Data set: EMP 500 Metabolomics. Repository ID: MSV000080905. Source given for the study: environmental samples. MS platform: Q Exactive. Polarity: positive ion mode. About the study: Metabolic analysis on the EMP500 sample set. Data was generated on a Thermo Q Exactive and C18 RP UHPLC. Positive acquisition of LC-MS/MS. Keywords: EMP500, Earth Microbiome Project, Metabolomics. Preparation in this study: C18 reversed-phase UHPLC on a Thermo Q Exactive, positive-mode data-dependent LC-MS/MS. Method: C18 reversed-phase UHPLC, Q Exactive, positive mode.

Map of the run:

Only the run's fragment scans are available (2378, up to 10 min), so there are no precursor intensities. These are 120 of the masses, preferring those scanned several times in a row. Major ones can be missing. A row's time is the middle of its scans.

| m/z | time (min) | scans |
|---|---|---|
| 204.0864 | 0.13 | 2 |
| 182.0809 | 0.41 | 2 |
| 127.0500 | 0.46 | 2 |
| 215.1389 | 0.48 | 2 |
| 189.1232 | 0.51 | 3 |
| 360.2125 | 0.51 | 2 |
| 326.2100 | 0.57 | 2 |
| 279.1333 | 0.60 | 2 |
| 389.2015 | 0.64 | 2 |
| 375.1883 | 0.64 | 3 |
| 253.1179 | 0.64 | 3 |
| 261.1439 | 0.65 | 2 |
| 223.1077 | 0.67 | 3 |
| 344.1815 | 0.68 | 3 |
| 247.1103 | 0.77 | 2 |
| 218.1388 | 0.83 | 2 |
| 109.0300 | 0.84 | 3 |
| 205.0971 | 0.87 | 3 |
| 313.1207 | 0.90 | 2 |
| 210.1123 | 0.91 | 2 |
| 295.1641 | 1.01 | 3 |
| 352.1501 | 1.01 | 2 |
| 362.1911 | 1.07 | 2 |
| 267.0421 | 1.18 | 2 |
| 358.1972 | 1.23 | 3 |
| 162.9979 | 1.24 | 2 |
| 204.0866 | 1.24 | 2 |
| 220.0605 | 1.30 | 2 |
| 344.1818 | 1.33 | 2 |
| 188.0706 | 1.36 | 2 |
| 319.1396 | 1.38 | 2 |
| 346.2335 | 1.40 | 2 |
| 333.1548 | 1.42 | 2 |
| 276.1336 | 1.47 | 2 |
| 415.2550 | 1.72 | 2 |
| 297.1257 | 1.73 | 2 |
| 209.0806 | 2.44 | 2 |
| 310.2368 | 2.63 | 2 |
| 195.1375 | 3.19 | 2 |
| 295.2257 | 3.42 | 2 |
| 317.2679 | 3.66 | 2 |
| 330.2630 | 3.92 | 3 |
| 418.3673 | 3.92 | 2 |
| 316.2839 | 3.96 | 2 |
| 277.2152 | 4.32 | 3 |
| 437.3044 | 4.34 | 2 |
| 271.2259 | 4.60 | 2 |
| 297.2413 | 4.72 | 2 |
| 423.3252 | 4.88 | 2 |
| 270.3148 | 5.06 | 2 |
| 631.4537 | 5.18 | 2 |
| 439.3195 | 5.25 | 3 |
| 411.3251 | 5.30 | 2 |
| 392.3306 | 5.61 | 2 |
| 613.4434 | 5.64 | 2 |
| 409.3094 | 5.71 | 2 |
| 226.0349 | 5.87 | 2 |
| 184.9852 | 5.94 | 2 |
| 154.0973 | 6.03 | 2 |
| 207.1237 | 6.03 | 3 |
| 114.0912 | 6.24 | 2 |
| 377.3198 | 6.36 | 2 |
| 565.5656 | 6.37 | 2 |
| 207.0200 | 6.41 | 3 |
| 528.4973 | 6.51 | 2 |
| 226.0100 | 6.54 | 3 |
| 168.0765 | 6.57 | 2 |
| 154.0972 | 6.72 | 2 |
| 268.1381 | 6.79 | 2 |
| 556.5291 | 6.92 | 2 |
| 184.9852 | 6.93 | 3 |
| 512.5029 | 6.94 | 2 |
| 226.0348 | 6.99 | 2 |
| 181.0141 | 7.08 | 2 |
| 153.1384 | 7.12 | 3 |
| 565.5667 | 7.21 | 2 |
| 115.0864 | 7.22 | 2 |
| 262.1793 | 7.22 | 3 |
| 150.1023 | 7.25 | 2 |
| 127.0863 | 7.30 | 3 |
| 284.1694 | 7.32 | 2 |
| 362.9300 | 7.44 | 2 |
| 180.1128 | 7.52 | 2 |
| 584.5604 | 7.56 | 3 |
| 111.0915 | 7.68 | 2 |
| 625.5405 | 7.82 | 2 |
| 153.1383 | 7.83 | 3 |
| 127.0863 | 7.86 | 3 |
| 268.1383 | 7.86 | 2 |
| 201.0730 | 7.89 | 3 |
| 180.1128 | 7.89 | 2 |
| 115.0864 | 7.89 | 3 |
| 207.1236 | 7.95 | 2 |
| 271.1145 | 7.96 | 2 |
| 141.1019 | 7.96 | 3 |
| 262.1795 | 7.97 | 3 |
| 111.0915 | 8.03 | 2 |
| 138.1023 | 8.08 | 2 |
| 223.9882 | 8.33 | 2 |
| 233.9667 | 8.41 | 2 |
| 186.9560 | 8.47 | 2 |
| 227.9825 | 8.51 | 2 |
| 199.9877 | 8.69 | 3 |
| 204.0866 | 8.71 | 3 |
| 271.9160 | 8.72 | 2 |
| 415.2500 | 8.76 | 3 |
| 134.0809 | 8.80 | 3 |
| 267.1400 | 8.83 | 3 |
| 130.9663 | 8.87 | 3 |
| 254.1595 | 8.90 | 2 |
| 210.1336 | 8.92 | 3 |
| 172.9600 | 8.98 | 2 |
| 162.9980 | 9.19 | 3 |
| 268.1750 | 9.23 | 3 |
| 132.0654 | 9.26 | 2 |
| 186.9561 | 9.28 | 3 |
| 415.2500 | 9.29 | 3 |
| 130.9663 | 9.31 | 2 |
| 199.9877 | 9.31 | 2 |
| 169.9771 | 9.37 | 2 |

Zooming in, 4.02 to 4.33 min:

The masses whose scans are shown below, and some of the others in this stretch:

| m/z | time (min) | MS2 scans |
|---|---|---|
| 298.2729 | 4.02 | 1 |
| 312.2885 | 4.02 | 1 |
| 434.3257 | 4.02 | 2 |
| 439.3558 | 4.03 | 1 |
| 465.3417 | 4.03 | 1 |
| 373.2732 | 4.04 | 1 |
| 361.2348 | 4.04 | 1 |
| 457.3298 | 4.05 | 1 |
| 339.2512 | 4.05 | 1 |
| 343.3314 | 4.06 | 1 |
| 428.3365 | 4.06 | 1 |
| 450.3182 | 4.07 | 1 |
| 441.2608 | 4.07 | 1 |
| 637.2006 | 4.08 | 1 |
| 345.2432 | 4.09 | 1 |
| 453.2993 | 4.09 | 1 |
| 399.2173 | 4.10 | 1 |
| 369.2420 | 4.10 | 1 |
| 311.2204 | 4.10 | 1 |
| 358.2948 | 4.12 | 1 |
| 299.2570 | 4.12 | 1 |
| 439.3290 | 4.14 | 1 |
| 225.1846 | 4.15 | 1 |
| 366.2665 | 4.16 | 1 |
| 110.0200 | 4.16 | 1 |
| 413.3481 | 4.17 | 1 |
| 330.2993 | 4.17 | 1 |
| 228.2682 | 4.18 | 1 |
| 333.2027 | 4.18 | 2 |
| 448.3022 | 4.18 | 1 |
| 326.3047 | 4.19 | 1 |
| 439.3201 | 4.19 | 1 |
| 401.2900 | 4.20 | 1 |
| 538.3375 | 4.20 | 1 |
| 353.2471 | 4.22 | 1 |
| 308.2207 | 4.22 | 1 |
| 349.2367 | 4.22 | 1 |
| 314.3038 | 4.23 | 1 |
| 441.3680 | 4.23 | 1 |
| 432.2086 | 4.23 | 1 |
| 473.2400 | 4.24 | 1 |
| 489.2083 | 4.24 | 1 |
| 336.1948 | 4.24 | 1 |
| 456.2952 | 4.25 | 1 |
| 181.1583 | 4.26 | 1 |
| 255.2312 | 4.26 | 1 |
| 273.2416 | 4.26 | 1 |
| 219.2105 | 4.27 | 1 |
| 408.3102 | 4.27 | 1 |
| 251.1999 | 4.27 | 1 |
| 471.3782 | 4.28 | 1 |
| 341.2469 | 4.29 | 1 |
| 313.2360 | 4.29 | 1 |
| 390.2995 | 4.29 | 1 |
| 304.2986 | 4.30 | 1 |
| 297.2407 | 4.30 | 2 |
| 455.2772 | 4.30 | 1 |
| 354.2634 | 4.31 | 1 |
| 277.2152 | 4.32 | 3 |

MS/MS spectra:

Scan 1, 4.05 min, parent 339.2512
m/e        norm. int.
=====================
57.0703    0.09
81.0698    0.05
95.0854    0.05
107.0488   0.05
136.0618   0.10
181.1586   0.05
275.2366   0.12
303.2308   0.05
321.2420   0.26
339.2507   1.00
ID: C20H35O4+; most likely C20H34O4 as [M+H]+. No structure assigned. Estimated probability 0.82.
Peak formulas, by exact mass:
57.0703 C4H9+
81.0698 C6H9+
95.0854 C7H11+
107.0488 C7H7O+
181.1586 C12H21O+
275.2366 C19H31O+ loss of CH2O2 + H2O
303.2308 C20H31O2+ loss of 2 H2O
321.2420 C20H33O3+ loss of H2O
339.2507 C20H35O4+ (precursor)

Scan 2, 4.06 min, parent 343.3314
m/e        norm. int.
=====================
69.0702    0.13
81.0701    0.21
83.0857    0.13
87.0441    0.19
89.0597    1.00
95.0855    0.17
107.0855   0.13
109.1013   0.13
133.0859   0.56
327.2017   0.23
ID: Tentative composition C20H43N2O2+. Another ion of the same compound would help confirm this. Estimated probability 0.61.
Peak formulas, by exact mass:
69.0702 C5H9+
81.0701 C6H9+
83.0857 C6H11+
87.0441 C4H7O2+
95.0855 C7H11+
107.0855 C8H11+
109.1013 C8H13+

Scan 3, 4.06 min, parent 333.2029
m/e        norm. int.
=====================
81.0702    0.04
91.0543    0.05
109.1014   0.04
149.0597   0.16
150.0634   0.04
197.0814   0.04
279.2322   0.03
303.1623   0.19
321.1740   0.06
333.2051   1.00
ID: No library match. No formula scored well. By mass alone: 109.1014 C8H13+, 91.0543 C7H7+, 81.0702 C6H9+. Possible markers: 91.0543 (benzyl or tropylium).

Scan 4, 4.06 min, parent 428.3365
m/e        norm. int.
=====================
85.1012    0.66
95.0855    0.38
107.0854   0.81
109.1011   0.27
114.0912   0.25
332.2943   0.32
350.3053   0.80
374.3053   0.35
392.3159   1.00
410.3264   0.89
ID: C24H46NO5+; most likely C24H45NO5 as [M+H]+. No structure assigned. Estimated probability 0.74.
Peak formulas, by exact mass:
85.1012 C6H13+
95.0855 C7H11+
107.0854 C8H11+
109.1011 C8H13+
114.0912 C6H12NO+
332.2943 C22H38NO+
350.3053 C22H40NO2+ loss of C2H6O3
374.3053 C24H40NO2+ loss of 3 H2O
392.3159 C24H42NO3+ loss of 2 H2O
410.3264 C24H44NO4+ loss of H2O

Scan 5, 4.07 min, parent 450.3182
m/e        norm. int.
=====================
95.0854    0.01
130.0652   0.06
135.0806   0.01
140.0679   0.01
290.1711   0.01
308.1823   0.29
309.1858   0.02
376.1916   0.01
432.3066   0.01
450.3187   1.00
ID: Comes out with scan 4, and together they fit one molecule, C24H45NO5, as [M+H]+ there and [M+Na]+ here. The ion is then C24H45NNaO5+.
Peak formulas, by exact mass:
130.0652 C9H8N+
135.0806 C9H11O+
140.0679 C5H11NNaO2+
290.1711 C15H25NNaO3+
308.1823 C15H27NNaO4+
432.3066 C24H43NNaO4+ loss of H2O
450.3187 C24H45NNaO5+ (precursor)

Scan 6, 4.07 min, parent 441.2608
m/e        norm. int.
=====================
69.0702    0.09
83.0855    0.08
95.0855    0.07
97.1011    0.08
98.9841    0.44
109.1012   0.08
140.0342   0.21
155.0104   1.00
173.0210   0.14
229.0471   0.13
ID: Tentatively the lipid LPG O-14:1 (C20H41O8P, [M+H]+). Estimated probability 0.69.
Peak formulas, by exact mass:
69.0702 C5H9+
83.0855 C6H11+
95.0855 C7H11+
97.1011 C7H13+
98.9841 H4O4P+
109.1012 C8H13+
155.0104 C3H8O5P+
173.0210 C3H10O6P+
229.0471 C6H14O7P+

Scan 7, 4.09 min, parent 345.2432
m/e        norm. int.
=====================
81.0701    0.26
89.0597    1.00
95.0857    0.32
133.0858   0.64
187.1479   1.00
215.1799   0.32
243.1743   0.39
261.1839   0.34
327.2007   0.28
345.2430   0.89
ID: Tentative composition C22H33O3+. Estimated probability 0.74.
Peak formulas, by exact mass:
81.0701 C6H9+
95.0857 C7H11+
187.1479 C14H19+
215.1799 C16H23+
243.1743 C17H23O+
261.1839 C17H25O2+ loss of C5H8O
345.2430 C22H33O3+ (precursor)

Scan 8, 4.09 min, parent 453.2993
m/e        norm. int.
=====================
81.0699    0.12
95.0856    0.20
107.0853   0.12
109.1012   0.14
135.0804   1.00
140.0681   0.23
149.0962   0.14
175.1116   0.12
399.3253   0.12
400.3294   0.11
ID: Tentative composition C29H41O4+. Estimated probability 0.78.
Peak formulas, by exact mass:
81.0699 C6H9+
95.0856 C7H11+
107.0853 C8H11+
109.1012 C8H13+
135.0804 C9H11O+
149.0962 C10H13O+
175.1116 C12H15O+

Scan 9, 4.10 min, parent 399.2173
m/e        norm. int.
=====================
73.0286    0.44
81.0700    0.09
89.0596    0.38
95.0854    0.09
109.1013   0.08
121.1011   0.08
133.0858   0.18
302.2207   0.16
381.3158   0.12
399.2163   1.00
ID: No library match. Ranked ion formulas (unconfirmed): C24H31O5+, score 0.22. By mass alone: 121.1011 C9H13+, 109.1013 C8H13+, 95.0854 C7H11+, 89.0596 C4H9O2+, 81.0700 C6H9+, 73.0286 C3H5O2+. Possible markers: 89.0596 (polyethylene glycol unit).

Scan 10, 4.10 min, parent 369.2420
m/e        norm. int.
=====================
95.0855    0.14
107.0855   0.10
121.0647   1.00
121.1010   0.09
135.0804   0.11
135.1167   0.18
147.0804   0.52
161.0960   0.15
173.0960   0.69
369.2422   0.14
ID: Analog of testolactone (CC12CCC3C(CC=C4CC(=O)C=CC43C)C1CCC(=O)O2); mass difference +68.0626, +C5H8. Formula C24H32O3, [M+H]+. The formula is firmer than the structure.
Peak formulas, by exact mass:
95.0855 C7H11+
107.0855 C8H11+
121.0647 C8H9O+
121.1010 C9H13+
135.0804 C9H11O+
147.0804 C10H11O+
161.0960 C11H13O+
173.0960 C12H13O+
369.2422 C24H33O3+ (precursor)

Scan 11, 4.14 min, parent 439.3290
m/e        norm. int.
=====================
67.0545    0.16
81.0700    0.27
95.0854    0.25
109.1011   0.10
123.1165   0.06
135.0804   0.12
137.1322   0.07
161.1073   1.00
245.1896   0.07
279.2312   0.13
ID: Tentative composition C28H43N2O2+. Estimated probability 0.54.
Peak formulas, by exact mass:
67.0545 C5H7+
81.0700 C6H9+
95.0854 C7H11+
109.1011 C8H13+
123.1165 C9H15+
135.0804 C9H11O+
137.1322 C10H17+
161.1073 C10H13N2+
245.1896 C17H25O+
279.2312 C18H31O2+

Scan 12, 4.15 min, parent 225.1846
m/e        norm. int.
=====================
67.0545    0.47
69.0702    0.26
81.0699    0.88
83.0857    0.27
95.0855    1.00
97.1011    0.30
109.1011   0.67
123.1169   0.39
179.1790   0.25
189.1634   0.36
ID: The ion is C14H25O2+. Estimated probability 1.00.
Peak formulas, by exact mass:
67.0545 C5H7+
69.0702 C5H9+
81.0699 C6H9+
83.0857 C6H11+
95.0855 C7H11+
97.1011 C7H13+
109.1011 C8H13+
123.1169 C9H15+
179.1790 C13H23+ loss of CH2O2
189.1634 C14H21+ loss of 2 H2O

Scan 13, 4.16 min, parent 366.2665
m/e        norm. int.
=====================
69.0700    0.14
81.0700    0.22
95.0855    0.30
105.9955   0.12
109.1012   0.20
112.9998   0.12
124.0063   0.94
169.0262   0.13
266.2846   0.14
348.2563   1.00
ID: C18H40NO4S+; most likely C18H39NO4S as [M+H]+. No structure assigned. Estimated probability 0.96. Class: Organic sulfonic acids and derivatives.
Possible structures for C18H39NO4S [M+H]+ (probability):
2-amino-3-hydroxy-octadecane-1-sulfonate, CCCCCCCCCCCCCCCC(O)C(N)CS(=O)(=O)O 0.49
none of these 0.51
Peak formulas, by exact mass:
69.0700 C5H9+
81.0700 C6H9+
95.0855 C7H11+
105.9955 C2H4NO2S+
109.1012 C8H13+
124.0063 C2H6NO3S+
266.2846 C18H36N+
348.2563 C18H38NO3S+ loss of H2O

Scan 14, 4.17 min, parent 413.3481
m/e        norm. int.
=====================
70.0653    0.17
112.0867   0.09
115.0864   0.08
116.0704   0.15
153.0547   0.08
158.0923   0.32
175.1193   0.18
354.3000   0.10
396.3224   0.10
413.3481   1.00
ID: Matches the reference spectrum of C16:0 N-Acyl Arginine. Formula C22H44N4O3, ion [M+H]+, structure C(CCCCCCCCCCCCC)CC(=O)NC(CCCN=C(N)N)C(=O)O. The spectrum does not place double bonds or branches.
Peak formulas, by exact mass:
70.0653 C4H8N+
112.0867 C5H10N3+
115.0864 C5H11N2O+
116.0704 C5H10NO2+
158.0923 C6H12N3O2+
175.1193 C6H15N4O2+
354.3000 C21H40NO3+ loss of CH5N3
396.3224 C22H42N3O3+ loss of NH3
413.3481 C22H45N4O3+ (precursor)

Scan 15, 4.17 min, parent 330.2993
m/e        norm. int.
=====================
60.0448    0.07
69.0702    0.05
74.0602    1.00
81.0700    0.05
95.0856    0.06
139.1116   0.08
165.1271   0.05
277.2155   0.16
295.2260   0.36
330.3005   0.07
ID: The ion is C19H40NO3+. Estimated probability 0.93.
Peak formulas, by exact mass:
60.0448 C2H6NO+
69.0702 C5H9+
74.0602 C3H8NO+
81.0700 C6H9+
95.0856 C7H11+
139.1116 C9H15O+
165.1271 C11H17O+
330.3005 C19H40NO3+ (precursor)

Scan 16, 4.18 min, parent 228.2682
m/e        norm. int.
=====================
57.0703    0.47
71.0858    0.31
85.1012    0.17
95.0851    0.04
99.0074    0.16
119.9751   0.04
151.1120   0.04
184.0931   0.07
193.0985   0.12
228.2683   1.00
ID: The ion is C15H34N+. Estimated probability 0.98. Class: Organonitrogen compounds.
Peak formulas, by exact mass:
57.0703 C4H9+
71.0858 C5H11+
85.1012 C6H13+
228.2683 C15H34N+ (precursor)

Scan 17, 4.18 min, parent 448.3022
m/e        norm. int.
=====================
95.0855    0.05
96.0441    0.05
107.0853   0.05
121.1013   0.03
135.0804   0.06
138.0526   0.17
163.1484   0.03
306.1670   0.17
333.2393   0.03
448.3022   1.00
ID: Tentative composition C24H43NNaO5+. Another ion of the same compound would help confirm this. Estimated probability 0.51.
Peak formulas, by exact mass:
95.0855 C7H11+
96.0441 C5H6NO+
107.0853 C8H11+
121.1013 C9H13+
135.0804 C9H11O+
138.0526 C5H9NNaO2+
163.1484 C12H19+
306.1670 C15H25NNaO4+
333.2393 C19H34NaO3+
448.3022 C24H43NNaO5+ (precursor)

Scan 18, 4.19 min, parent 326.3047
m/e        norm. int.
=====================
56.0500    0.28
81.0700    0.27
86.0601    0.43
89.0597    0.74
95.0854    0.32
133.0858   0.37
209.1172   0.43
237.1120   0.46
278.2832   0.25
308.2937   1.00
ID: Tentatively the lipid SPB 20:2;O2 (C20H39NO2, [M+H]+). Estimated probability 0.83.
Peak formulas, by exact mass:
56.0500 C3H6N+
81.0700 C6H9+
86.0601 C4H8NO+
95.0854 C7H11+
278.2832 C19H36N+ loss of CH4O2
308.2937 C20H38NO+ loss of H2O

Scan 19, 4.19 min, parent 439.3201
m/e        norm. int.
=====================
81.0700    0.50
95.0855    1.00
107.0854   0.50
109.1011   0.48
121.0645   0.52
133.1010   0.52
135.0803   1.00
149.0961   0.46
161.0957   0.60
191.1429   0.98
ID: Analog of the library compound (CC1(C(=O)O)CCC2(C)CCC3(C)C(=C2C1)CC(=O)C1C2(C)CCC(=O)C(C)(C)C2CCC13C); mass difference -30.0106, -CH2O. Likely C29H42O3, observed as [M+H]+. The formula is firmer than the structure.
Peak formulas, by exact mass:
81.0700 C6H9+
95.0855 C7H11+
107.0854 C8H11+
109.1011 C8H13+
121.0645 C8H9O+
133.1010 C10H13+
135.0803 C9H11O+
149.0961 C10H13O+
161.0957 C11H13O+

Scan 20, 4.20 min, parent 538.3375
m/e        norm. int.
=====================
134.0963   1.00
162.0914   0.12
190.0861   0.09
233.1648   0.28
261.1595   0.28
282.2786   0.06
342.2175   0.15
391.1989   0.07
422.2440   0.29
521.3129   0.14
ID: Tentative composition C30H44N5O4+. Estimated probability 0.53.
Peak formulas, by exact mass:
134.0963 C9H12N+
162.0914 C10H12NO+
190.0861 C11H12NO2+
233.1648 C14H21N2O+
261.1595 C15H21N2O2+
282.2786 C18H36NO+
342.2175 C20H28N3O2+
422.2440 C25H32N3O3+
521.3129 C30H41N4O4+ loss of NH3

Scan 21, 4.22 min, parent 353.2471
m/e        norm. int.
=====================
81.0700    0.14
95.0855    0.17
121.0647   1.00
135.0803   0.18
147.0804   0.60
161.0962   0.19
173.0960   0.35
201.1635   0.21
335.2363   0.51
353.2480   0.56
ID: The ion is C24H33O2+. Estimated probability 0.99. Class: Steroids and steroid derivatives.
Peak formulas, by exact mass:
81.0700 C6H9+
95.0855 C7H11+
121.0647 C8H9O+
135.0803 C9H11O+
147.0804 C10H11O+
161.0962 C11H13O+
173.0960 C12H13O+
201.1635 C15H21+
335.2363 C24H31O+ loss of H2O
353.2480 C24H33O2+ (precursor)

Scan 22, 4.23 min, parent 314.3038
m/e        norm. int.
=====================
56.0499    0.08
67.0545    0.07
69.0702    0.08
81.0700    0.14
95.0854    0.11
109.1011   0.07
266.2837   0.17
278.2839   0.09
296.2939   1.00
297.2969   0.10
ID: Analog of SPB 17:1;O2; mass difference +28.0313, +C2H4. Ion C19H40NO2+, neutral C19H39NO2. Reads as C2H4 more (chain two carbons longer, or two methyls). The scaffold is a hypothesis.
Peak formulas, by exact mass:
56.0499 C3H6N+
67.0545 C5H7+
69.0702 C5H9+
81.0700 C6H9+
95.0854 C7H11+
109.1011 C8H13+
266.2837 C18H36N+ loss of CH4O2
278.2839 C19H36N+ loss of 2 H2O
296.2939 C19H38NO+ loss of H2O

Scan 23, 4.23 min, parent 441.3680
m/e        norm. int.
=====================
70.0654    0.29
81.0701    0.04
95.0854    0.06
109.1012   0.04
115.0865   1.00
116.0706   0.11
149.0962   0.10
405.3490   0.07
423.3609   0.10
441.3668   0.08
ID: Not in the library, but it fragments like FA 17:1 amide of ornithine offset by +58.0419 = +C3H6O. Formula C25H48N2O4, [M+H]+. The link is tentative.
Peak formulas, by exact mass:
70.0654 C4H8N+
81.0701 C6H9+
95.0854 C7H11+
109.1012 C8H13+
115.0865 C5H11N2O+
116.0706 C5H10NO2+
405.3490 C25H45N2O2+ loss of 2 H2O
441.3668 C25H49N2O4+ (precursor)

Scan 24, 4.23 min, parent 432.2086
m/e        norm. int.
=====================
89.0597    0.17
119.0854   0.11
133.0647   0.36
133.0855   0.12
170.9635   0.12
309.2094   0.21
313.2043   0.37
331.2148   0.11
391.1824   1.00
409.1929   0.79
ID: Tentative composition C17H30N5O8+. This spectrum alone may not be enough to confirm it. Estimated probability 0.51.
Peak formulas, by exact mass:
89.0597 C4H9O2+
119.0854 C9H11+
133.0647 C9H9O+
133.0855 C6H13O3+
391.1824 C15H27N4O8+ loss of C2H3N

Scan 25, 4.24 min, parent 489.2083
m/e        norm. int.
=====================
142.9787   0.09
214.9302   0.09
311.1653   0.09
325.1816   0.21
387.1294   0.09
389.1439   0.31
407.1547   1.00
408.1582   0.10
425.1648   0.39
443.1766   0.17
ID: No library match. No formula scored well.

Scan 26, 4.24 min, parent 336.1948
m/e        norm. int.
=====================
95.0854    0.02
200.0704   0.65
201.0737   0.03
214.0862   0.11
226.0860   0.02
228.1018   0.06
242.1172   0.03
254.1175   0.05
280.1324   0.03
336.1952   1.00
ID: The ion is C22H26NO2+. Estimated probability 1.00.
Peak formulas, by exact mass:
200.0704 C12H10NO2+
214.0862 C13H12NO2+
228.1018 C14H14NO2+
242.1172 C15H16NO2+ loss of C7H10
254.1175 C16H16NO2+ loss of C6H10
280.1324 C18H18NO2+ loss of C4H8
336.1952 C22H26NO2+ (precursor)

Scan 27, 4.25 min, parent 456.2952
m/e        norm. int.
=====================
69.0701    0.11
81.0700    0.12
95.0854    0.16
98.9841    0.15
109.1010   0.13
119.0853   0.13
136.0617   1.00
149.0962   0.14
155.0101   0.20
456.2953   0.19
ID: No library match. No formula scored well. By mass alone: 149.0962 C10H13O+, 119.0853 C9H11+, 109.1010 C8H13+, 95.0854 C7H11+, 81.0700 C6H9+, 69.0701 C5H9+.

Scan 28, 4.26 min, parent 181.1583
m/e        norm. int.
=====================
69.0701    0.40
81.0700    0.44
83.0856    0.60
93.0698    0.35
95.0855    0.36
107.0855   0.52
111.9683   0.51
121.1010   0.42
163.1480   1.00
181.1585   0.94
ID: The ion is C12H21O+. Estimated probability 1.00.
Peak formulas, by exact mass:
69.0701 C5H9+
81.0700 C6H9+
83.0856 C6H11+ loss of C6H10O
93.0698 C7H9+ loss of C5H12O
95.0855 C7H11+ loss of C5H10O
107.0855 C8H11+ loss of C4H10O
121.1010 C9H13+ loss of C3H8O
163.1480 C12H19+ loss of H2O
181.1585 C12H21O+ (precursor)

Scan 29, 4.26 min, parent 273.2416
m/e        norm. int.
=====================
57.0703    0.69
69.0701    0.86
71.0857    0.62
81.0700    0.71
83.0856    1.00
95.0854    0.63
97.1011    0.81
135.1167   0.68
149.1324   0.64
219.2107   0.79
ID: C16H33O3+; most likely C16H32O3 as [M+H]+. No structure assigned. Estimated probability 0.99. Class: Fatty Acyls.
Peak formulas, by exact mass:
57.0703 C4H9+
69.0701 C5H9+
71.0857 C5H11+
81.0700 C6H9+
83.0856 C6H11+
95.0854 C7H11+
97.1011 C7H13+
135.1167 C10H15+
149.1324 C11H17+
219.2107 C16H27+ loss of 3 H2O

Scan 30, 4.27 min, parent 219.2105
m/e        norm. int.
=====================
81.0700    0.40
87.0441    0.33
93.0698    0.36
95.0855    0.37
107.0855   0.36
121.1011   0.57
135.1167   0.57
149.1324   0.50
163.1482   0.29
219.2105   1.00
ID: The ion is C16H27+. Estimated probability 1.00.
Peak formulas, by exact mass:
81.0700 C6H9+
93.0698 C7H9+
95.0855 C7H11+
107.0855 C8H11+
121.1011 C9H13+ loss of C7H14
135.1167 C10H15+ loss of C6H12
149.1324 C11H17+ loss of C5H10
163.1482 C12H19+ loss of C4H8
219.2105 C16H27+ (precursor)

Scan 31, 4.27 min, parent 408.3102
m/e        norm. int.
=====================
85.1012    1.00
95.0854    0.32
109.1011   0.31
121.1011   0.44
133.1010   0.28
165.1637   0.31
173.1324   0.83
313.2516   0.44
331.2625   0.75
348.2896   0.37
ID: The ion is C24H42NO4+. Estimated probability 0.99.
Peak formulas, by exact mass:
85.1012 C6H13+
95.0854 C7H11+
109.1011 C8H13+
121.1011 C9H13+
133.1010 C10H13+
165.1637 C12H21+
173.1324 C13H17+
313.2516 C22H33O+
331.2625 C22H35O2+ loss of C2H7NO2
348.2896 C22H38NO2+ loss of C2H4O2

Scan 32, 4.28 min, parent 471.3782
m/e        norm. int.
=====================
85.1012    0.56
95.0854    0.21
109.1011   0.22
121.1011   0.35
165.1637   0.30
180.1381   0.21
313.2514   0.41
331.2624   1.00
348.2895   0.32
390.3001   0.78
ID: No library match. No formula scored well. By mass alone: 165.1637 C12H21+, 121.1011 C9H13+, 109.1011 C8H13+, 95.0854 C7H11+, 85.1012 C6H13+.

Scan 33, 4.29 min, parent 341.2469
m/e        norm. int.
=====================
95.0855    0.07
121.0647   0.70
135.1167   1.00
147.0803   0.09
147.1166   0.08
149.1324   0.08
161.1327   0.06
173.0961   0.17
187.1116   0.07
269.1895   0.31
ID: The ion is C23H33O2+. Estimated probability 1.00. Class: Steroids and steroid derivatives.
Peak formulas, by exact mass:
95.0855 C7H11+
121.0647 C8H9O+
135.1167 C10H15+
147.0803 C10H11O+
147.1166 C11H15+
149.1324 C11H17+
161.1327 C12H17+
173.0961 C12H13O+
187.1116 C13H15O+
269.1895 C19H25O+ loss of C4H8O

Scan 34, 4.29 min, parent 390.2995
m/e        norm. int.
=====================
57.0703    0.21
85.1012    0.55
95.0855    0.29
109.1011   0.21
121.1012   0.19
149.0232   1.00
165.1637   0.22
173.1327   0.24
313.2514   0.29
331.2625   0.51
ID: The ion is C24H40NO3+. Estimated probability 1.00.
Peak formulas, by exact mass:
57.0703 C4H9+
85.1012 C6H13+
95.0855 C7H11+
109.1011 C8H13+
121.1012 C9H13+
149.0232 C8H5O3+
165.1637 C12H21+
173.1327 C13H17+
313.2514 C22H33O+ loss of C2H7NO2
331.2625 C22H35O2+ loss of C2H5NO

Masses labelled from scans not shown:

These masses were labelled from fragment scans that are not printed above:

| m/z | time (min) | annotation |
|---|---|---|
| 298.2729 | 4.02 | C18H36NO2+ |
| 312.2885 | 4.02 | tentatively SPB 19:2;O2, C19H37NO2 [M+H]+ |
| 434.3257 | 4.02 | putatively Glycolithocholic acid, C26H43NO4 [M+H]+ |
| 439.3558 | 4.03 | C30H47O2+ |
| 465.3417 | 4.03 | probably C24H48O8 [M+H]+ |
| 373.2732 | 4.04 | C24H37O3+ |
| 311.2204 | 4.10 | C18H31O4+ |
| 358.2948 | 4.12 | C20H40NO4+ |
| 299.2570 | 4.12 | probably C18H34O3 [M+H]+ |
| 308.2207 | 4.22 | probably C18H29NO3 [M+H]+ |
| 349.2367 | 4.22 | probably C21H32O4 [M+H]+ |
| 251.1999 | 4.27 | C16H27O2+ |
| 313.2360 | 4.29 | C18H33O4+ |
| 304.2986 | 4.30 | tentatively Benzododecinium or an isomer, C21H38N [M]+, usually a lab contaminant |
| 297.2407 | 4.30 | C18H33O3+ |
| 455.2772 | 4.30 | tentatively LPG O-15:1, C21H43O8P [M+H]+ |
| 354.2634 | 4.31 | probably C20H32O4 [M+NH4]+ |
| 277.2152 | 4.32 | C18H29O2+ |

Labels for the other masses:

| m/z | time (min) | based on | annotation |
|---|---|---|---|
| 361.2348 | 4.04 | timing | probably [M+Na]+ of the molecule that gives 339.2512 (C20H34O4) |
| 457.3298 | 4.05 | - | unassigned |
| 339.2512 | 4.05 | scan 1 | probably C20H34O4 [M+H]+ |
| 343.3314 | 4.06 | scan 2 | tentatively C20H43N2O2+ |
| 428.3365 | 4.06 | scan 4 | probably C24H45NO5 [M+H]+ |
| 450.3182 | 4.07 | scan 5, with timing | probably [M+Na]+ of the molecule that gives 428.3365 (C24H45NO5) |
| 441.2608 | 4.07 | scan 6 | tentatively LPG O-14:1, C20H41O8P [M+H]+ |
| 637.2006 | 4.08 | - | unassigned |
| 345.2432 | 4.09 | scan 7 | tentatively C22H33O3+ |
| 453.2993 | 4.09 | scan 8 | tentatively C29H41O4+ |
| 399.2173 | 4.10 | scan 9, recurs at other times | unassigned (perhaps background, or a peak's tail) |
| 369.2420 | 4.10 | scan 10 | probably C24H32O3 [M+H]+ |
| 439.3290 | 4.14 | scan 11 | tentatively C28H43N2O2+ |
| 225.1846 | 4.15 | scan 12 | C14H25O2+ |
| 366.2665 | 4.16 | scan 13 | probably C18H39NO4S [M+H]+ |
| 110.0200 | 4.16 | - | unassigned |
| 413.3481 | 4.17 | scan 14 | putatively C16:0 N-Acyl Arginine or an isomer, C22H44N4O3 [M+H]+ |
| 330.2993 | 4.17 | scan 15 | C19H40NO3+ |
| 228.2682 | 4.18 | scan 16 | C15H34N+ |
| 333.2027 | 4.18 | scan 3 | unassigned |
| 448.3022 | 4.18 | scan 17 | tentatively C24H43NNaO5+ |
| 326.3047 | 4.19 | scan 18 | tentatively SPB 20:2;O2, C20H39NO2 [M+H]+ |
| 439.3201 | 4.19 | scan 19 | probably C29H42O3 [M+H]+ |
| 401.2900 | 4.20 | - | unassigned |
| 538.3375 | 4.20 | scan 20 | tentatively C30H44N5O4+ |
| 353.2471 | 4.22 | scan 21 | C24H33O2+ |
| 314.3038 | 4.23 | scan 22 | C19H40NO2+ |
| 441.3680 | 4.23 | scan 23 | probably C25H48N2O4 [M+H]+ |
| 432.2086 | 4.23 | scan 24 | tentatively C17H30N5O8+ |
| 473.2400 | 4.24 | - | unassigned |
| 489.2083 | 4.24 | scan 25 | unassigned |
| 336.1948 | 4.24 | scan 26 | C22H26NO2+ |
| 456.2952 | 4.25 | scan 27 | unassigned |
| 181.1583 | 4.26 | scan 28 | C12H21O+ |
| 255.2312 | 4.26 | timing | probably [M+H-H2O]+ of the molecule that gives 273.2416 (C16H32O3) |
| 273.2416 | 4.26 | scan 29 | probably C16H32O3 [M+H]+ |
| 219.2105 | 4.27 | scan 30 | C16H27+ |
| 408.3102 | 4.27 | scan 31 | C24H42NO4+ |
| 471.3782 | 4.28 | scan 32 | unassigned |
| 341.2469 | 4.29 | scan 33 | C23H33O2+ |
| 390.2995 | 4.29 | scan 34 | C24H40NO3+ |

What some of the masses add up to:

- At 4.05 min, 2 masses probably come from one molecule, C20H34O4: 339.2512 [M+H]+ and 361.2348 [M+Na]+.
- At 4.06 min, 2 masses probably come from one molecule, C24H45NO5: 428.3365 [M+H]+ and 450.3182 [M+Na]+.
- At 4.26 min, 2 masses probably come from one molecule, C16H32O3: 273.2416 [M+H]+ and 255.2312 [M+H-H2O]+.